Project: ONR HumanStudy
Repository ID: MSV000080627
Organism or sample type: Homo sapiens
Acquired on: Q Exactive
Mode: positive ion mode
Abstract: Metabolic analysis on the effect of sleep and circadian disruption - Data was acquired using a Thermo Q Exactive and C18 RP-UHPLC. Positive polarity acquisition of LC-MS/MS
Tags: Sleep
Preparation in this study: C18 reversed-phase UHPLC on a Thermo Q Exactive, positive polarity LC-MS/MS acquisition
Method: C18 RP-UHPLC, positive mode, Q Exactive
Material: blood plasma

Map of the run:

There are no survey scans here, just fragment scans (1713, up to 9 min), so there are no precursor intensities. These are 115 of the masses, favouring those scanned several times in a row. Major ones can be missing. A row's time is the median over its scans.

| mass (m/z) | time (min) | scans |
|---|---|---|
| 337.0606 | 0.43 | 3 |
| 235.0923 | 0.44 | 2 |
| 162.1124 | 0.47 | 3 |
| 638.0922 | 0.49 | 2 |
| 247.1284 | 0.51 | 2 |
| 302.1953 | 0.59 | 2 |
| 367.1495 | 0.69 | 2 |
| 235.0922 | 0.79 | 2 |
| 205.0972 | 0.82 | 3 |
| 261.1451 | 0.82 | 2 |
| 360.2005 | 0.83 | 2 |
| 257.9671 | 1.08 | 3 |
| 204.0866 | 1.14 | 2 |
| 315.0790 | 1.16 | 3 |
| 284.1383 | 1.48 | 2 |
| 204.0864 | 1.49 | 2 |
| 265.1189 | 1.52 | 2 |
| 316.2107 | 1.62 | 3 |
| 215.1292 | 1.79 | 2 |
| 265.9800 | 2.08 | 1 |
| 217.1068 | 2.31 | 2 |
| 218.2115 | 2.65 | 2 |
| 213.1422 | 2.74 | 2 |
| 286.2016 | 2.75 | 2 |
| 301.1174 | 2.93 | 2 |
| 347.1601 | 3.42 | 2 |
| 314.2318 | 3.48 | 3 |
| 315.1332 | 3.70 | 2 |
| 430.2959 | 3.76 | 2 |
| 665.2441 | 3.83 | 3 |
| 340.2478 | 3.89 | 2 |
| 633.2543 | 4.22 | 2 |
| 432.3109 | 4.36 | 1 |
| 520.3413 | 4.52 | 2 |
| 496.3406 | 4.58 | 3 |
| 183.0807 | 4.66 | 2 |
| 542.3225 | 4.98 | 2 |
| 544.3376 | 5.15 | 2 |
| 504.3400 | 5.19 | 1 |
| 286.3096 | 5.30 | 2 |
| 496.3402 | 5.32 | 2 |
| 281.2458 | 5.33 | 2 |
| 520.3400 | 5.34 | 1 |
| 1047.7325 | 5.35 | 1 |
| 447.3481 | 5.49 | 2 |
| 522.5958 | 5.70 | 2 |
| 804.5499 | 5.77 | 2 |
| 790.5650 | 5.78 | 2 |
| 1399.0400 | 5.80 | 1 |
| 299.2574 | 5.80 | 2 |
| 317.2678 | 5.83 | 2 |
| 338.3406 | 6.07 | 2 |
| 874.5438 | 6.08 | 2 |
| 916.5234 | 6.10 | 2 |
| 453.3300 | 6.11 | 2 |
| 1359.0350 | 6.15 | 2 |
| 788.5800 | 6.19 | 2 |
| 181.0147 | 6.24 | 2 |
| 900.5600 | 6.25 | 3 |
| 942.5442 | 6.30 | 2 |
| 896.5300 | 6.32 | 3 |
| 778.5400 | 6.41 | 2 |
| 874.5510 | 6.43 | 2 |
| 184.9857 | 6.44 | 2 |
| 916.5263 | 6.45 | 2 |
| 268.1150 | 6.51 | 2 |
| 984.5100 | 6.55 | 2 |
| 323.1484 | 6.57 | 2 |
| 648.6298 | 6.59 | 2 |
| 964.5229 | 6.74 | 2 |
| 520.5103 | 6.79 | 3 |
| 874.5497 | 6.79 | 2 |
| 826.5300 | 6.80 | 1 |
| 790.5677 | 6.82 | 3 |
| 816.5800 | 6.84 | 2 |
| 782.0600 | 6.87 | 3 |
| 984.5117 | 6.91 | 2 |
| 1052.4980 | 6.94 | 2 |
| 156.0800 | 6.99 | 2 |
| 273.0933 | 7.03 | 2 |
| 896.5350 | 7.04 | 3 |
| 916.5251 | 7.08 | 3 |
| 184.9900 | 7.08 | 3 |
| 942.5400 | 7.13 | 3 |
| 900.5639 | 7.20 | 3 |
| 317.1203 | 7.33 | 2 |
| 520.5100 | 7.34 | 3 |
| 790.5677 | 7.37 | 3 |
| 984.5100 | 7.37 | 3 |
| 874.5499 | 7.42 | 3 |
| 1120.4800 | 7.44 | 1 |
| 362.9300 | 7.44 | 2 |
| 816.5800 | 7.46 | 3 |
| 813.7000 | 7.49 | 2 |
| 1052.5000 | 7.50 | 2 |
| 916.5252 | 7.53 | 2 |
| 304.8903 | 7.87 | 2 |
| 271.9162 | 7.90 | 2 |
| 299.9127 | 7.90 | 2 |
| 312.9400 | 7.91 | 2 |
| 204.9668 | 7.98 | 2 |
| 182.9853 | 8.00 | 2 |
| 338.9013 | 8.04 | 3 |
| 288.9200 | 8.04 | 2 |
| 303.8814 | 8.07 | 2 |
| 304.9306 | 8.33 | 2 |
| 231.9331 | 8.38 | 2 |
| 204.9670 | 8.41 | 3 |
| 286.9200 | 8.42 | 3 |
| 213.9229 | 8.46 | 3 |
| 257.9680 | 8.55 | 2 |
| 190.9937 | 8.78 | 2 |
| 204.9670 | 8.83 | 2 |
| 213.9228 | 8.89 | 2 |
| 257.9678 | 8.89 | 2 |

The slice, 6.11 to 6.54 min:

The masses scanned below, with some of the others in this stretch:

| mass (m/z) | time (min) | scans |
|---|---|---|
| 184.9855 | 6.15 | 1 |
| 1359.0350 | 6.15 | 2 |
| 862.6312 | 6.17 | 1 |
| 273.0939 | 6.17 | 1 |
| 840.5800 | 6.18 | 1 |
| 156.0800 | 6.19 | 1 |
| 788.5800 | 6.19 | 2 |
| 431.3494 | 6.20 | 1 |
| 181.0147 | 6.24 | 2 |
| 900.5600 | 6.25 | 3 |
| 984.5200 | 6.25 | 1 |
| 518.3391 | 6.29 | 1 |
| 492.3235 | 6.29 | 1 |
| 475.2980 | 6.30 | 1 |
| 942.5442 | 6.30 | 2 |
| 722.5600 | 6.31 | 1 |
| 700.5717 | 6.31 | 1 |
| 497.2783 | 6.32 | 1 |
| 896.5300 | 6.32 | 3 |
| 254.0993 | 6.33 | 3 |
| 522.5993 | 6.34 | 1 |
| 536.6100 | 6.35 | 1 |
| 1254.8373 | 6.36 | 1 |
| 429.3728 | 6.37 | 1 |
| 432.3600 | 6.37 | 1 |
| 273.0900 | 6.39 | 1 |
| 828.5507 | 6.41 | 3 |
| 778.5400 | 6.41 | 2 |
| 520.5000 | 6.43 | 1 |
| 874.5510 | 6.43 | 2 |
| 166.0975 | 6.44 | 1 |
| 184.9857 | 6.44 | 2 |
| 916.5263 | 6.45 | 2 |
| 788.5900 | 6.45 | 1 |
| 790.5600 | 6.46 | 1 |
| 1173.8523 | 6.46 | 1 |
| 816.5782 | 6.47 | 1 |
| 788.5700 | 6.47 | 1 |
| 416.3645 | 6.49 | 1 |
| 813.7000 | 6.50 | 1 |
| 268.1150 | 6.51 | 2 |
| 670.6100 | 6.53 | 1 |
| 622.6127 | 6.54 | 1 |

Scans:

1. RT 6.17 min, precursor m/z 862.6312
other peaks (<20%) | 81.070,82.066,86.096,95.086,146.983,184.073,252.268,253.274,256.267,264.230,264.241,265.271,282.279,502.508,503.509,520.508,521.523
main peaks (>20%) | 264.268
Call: A weak lead: Hex2Cer 34:1;O2, C46H87NO13, [M+H]+. (p = 0.70).
Peak formulas, by exact mass: 86.096 C5H12N+ | 252.268 C17H34N+ | 264.268 C18H34N+ | 282.279 C18H36NO+ | 520.508 C34H66NO2+

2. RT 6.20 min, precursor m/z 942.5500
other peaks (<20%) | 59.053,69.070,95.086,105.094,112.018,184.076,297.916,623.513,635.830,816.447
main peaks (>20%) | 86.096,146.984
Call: By mass alone: 95.086 C7H11+, 86.096 C5H12N+, 69.070 C5H9+.

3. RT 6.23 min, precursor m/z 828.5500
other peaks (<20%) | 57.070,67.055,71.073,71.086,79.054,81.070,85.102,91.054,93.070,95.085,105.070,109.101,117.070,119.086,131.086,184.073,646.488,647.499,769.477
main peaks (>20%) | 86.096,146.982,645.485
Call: C46H80NNaO8P+; most likely C46H80NO8P as [M+Na]+. No structure assigned. (p = 0.83). Likely class: Glycerophospholipids.
Peak formulas, by exact mass: 57.070 C4H9+ | 67.055 C5H7+ | 71.086 C5H11+ | 79.054 C6H7+ | 81.070 C6H9+ | 85.102 C6H13+ | 86.096 C5H12N+ | 91.054 C7H7+ | 93.070 C7H9+ | 95.085 C7H11+ | 146.982 C2H5NaO4P+ | 769.477 C43H71NaO8P+ loss of C3H9N

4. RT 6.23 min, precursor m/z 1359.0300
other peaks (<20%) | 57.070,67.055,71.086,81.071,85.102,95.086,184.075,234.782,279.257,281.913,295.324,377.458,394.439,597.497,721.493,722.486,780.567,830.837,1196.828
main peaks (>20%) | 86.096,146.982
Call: By mass alone: 86.096 C5H12N+, 81.071 C6H9+.

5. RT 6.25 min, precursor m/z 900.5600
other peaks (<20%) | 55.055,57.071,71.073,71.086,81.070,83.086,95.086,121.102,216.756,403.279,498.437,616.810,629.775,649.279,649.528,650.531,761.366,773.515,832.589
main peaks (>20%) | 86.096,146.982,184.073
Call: By mass alone: 95.086 C7H11+, 86.096 C5H12N+, 57.071 C4H9+.

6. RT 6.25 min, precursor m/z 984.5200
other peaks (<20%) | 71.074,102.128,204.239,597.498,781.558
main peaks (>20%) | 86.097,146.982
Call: By mass alone: 102.128 C6H16N+, 86.097 C5H12N+. Commonly read as 86.097 (leucine or isoleucine immonium), though other structures fit.

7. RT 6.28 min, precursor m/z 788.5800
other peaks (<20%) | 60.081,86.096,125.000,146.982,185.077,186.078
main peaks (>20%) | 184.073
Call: Tentative composition C43H83NO9P+.
Peak formulas, by exact mass: 86.096 C5H12N+ | 125.000 C2H6O4P+ | 184.073 C5H15NO4P+

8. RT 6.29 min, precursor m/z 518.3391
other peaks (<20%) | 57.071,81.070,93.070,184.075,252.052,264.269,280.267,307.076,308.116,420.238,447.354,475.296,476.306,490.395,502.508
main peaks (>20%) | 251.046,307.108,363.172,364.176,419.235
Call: Tentative composition C30H49NO4P+. (p = 0.70).
Peak formulas, by exact mass: 57.071 C4H9+ | 251.046 C12H12O4P+ | 307.108 C16H20O4P+ | 363.172 C20H28O4P+ loss of C10H21N | 419.235 C24H36O4P+ loss of C6H13N | 475.296 C28H44O4P+ loss of C2H5N

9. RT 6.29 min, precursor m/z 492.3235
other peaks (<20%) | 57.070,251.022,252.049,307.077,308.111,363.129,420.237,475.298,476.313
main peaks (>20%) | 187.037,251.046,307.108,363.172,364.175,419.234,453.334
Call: Tentative composition C28H47NO4P+. (p = 0.62).
Peak formulas, by exact mass: 57.070 C4H9+ | 251.046 C12H12O4P+ | 307.108 C16H20O4P+ loss of C12H27N | 363.172 C20H28O4P+ loss of C8H19N | 419.234 C24H36O4P+ loss of C4H11N | 475.298 C28H44O4P+ loss of NH3
Chance of each structure for C28H43O4P [M+NH4]+: bis(2,4-ditert-butylphenyl) hydrogen phosphate, CC(C)(C)c1ccc(OP(=O)(O)Oc2ccc(C(C)(C)C)cc2C(C)(C)C)c(C(C)(C)C)c1: 0.38 | something else: 0.62

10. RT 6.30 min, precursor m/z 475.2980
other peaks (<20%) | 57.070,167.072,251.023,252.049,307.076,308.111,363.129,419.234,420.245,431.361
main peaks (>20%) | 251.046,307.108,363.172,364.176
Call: C28H44O4P+; most likely C28H43O4P as [M+H]+. No structure assigned. (p = 0.89). Likely class: Organic phosphoric acids and derivatives.
Peak formulas, by exact mass: 57.070 C4H9+ | 251.046 C12H12O4P+ | 307.108 C16H20O4P+ loss of C12H24 | 363.172 C20H28O4P+ loss of C8H16 | 419.234 C24H36O4P+ loss of C4H8

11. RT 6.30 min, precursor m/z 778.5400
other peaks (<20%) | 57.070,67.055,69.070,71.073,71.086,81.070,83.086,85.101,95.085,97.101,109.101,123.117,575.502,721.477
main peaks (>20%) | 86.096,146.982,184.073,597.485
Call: A weak lead: PC 34:3, C42H78NO8P, [M+Na]+. This scan alone may not settle the call. (p = 0.55).
Peak formulas, by exact mass: 57.070 C4H9+ | 67.055 C5H7+ | 71.086 C5H11+ | 81.070 C6H9+ | 86.096 C5H12N+ | 95.085 C7H11+ | 109.101 C8H13+ | 146.982 C2H5NaO4P+ | 721.477 C39H71NaO8P+ loss of C3H7N

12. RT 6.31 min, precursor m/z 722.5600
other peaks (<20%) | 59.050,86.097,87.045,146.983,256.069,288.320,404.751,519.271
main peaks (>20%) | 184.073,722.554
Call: By mass alone: 87.045 C4H7O2+, 86.097 C5H12N+, 59.050 C3H7O+.

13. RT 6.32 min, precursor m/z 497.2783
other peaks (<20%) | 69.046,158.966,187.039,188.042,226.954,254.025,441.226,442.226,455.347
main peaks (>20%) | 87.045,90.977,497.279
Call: Elutes with scan 10, and the two masses fit one molecule, C28H43O4P, as [M+H]+ there and [M+Na]+ here. That would make the ion C28H43NaO4P+.

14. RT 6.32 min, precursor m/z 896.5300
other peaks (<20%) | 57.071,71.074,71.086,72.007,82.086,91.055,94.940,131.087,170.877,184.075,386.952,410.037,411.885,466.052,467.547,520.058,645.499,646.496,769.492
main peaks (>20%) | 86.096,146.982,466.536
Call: Tentative composition C45H80NNaO13P+. This ion alone may not settle the call. (p = 0.51).
Peak formulas, by exact mass: 86.096 C5H12N+ | 91.055 C7H7+ | 146.982 C2H5NaO4P+ | 184.075 C12H10NO+ | 466.536 C32H68N+

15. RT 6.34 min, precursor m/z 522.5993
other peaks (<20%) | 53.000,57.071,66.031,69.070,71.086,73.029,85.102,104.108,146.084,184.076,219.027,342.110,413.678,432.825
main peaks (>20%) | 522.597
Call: By mass alone: 104.108 C5H14NO+, 85.102 C6H13+, 73.029 C3H5O2+, 71.086 C5H11+, 69.070 C5H9+, 57.071 C4H9+. Commonly read as 104.108 (choline), though other structures fit.

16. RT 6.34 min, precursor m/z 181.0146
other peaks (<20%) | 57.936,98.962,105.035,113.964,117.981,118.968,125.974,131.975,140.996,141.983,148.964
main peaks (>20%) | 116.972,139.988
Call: Likely inorganic or metal-containing ion. (p = 0.80)

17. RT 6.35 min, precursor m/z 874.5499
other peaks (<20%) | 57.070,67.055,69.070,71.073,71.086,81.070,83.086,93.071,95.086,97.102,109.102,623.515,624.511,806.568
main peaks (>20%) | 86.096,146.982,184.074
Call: By mass alone: 95.086 C7H11+, 86.096 C5H12N+, 81.070 C6H9+, 67.055 C5H7+.

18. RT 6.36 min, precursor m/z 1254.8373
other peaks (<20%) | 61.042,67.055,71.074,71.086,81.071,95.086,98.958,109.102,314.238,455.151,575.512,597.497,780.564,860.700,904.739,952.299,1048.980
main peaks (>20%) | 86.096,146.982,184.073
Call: By mass alone: 95.086 C7H11+, 86.096 C5H12N+.

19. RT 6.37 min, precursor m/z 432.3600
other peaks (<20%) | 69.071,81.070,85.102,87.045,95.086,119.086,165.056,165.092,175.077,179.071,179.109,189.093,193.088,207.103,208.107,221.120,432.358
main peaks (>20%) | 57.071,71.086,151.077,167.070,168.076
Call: By mass alone: 119.086 C9H11+, 95.086 C7H11+, 87.045 C4H7O2+, 85.102 C6H13+, 81.070 C6H9+, 71.086 C5H11+, 69.071 C5H9+, 57.071 C4H9+.

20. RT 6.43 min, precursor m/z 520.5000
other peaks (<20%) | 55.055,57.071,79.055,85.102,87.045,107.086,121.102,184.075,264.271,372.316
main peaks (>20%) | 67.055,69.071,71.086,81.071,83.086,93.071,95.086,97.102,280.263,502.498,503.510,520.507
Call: By mass alone: 107.086 C8H11+, 97.102 C7H13+, 95.086 C7H11+, 93.071 C7H9+, 87.045 C4H7O2+, 85.102 C6H13+, 83.086 C6H11+, 81.071 C6H9+, 79.055 C6H7+, 71.086 C5H11+, 69.071 C5H9+, 67.055 C5H7+, 57.071 C4H9+, 55.055 C4H7+.

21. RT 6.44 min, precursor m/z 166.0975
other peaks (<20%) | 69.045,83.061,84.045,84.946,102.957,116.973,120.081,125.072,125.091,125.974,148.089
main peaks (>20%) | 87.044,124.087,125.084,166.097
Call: C8H12N3O+; most likely C8H11N3O as [M+H]+. No structure assigned. (p = 0.86).
Peak formulas, by exact mass: 84.045 C4H6NO+ loss of C4H6N2 | 124.087 C6H10N3+ loss of C2H2O | 166.097 C8H12N3O+ (precursor)
Chance of each structure for C8H11N3O [M+H]+: N-(2,5-dimethylpyrimidin-4-yl)acetamide, CC(=O)Nc1nc(C)ncc1C (in silico): 0.09 | CC(=O)Nc1cnc(C)nc1C (in silico): 0.04 | CC(=O)Nc1nc(C)cnc1C (in silico): 0.04 | something else: 0.83

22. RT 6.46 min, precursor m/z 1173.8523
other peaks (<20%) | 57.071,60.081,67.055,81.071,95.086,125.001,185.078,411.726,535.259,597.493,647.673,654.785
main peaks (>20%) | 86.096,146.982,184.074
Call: By mass alone: 86.096 C5H12N+, 57.071 C4H9+.

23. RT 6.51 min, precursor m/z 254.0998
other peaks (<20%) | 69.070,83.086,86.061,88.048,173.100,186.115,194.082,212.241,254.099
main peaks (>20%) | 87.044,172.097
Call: Tentatively 2-[acetyl(2-acetyloxyethyl)amino]ethyl acetate, CC(=O)OCCN(CCOC(C)=O)C(C)=O (C10H17NO5, [M+Na]+). (p = 0.65). Likely class: Carboxylic acids and derivatives.
Peak formulas, by exact mass: 87.044 C4H7O2+ loss of C6H10NNaO3 | 172.097 C8H14NO3+ loss of C2H3NaO2 | 194.082 C10H12NO3+ | 254.099 C10H17NNaO5+ (precursor)
Chance of each structure for C10H17NO5 [M+Na]+: 2-[acetyl(2-acetyloxyethyl)amino]ethyl acetate, CC(=O)OCCN(CCOC(C)=O)C(C)=O: 0.65 | something else: 0.35

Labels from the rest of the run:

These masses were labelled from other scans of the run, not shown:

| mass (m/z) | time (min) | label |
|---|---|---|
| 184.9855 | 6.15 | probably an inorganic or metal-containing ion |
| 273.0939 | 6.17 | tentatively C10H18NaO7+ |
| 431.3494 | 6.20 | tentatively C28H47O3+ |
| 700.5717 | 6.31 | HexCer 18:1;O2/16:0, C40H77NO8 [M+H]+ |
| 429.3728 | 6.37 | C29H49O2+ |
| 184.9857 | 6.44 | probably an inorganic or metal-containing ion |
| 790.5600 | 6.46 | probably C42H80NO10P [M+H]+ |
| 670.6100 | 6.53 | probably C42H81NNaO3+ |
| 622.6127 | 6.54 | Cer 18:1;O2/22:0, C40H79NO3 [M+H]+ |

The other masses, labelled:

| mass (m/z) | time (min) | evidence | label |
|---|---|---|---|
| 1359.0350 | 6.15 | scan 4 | unlabelled |
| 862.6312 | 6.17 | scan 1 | tentatively Hex2Cer 34:1;O2, C46H87NO13 [M+H]+ |
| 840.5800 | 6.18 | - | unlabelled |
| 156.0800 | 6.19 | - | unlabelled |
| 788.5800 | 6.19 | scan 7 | tentatively C43H83NO9P+ |
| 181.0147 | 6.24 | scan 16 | probably an inorganic or metal-containing ion |
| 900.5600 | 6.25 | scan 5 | unlabelled |
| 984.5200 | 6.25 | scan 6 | unlabelled |
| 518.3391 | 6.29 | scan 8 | tentatively C30H49NO4P+ |
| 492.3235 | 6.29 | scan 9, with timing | probably [M+NH4]+ of the molecule that gives 475.2980 (C28H43O4P) |
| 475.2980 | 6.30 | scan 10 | probably C28H43O4P [M+H]+ |
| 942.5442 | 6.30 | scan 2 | unlabelled |
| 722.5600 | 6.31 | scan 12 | unlabelled |
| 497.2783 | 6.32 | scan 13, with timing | probably [M+Na]+ of the molecule that gives 475.2980 (C28H43O4P) |
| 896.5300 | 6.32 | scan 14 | tentatively C45H80NNaO13P+ |
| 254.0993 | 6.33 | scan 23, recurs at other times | tentatively 2-[acetyl(2-acetyloxyethyl)amino]ethyl acetate, C10H17NO5 [M+Na]+, usually a lab contaminant (perhaps background, or a peak's tail) |
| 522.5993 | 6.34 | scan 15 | unlabelled |
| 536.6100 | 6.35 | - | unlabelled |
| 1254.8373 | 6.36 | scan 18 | unlabelled |
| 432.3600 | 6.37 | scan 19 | unlabelled |
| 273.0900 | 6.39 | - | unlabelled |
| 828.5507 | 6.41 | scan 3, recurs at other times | probably C46H80NO8P [M+Na]+ (perhaps background, or a peak's tail) |
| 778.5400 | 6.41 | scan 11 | tentatively PC 34:3, C42H78NO8P [M+Na]+ |
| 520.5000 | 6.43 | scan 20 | unlabelled |
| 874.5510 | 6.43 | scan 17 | unlabelled |
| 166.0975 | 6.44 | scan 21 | probably C8H11N3O [M+H]+ |
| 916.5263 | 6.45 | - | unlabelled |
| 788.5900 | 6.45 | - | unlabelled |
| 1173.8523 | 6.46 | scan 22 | unlabelled |
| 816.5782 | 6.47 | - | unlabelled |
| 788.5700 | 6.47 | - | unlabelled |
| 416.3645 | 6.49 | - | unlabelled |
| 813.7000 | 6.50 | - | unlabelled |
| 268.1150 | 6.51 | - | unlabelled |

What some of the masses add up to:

- At 6.30 min, 3 masses probably come from one molecule, C28H43O4P: 475.2980 [M+H]+, 497.2783 [M+Na]+ and 492.3235 [M+NH4]+.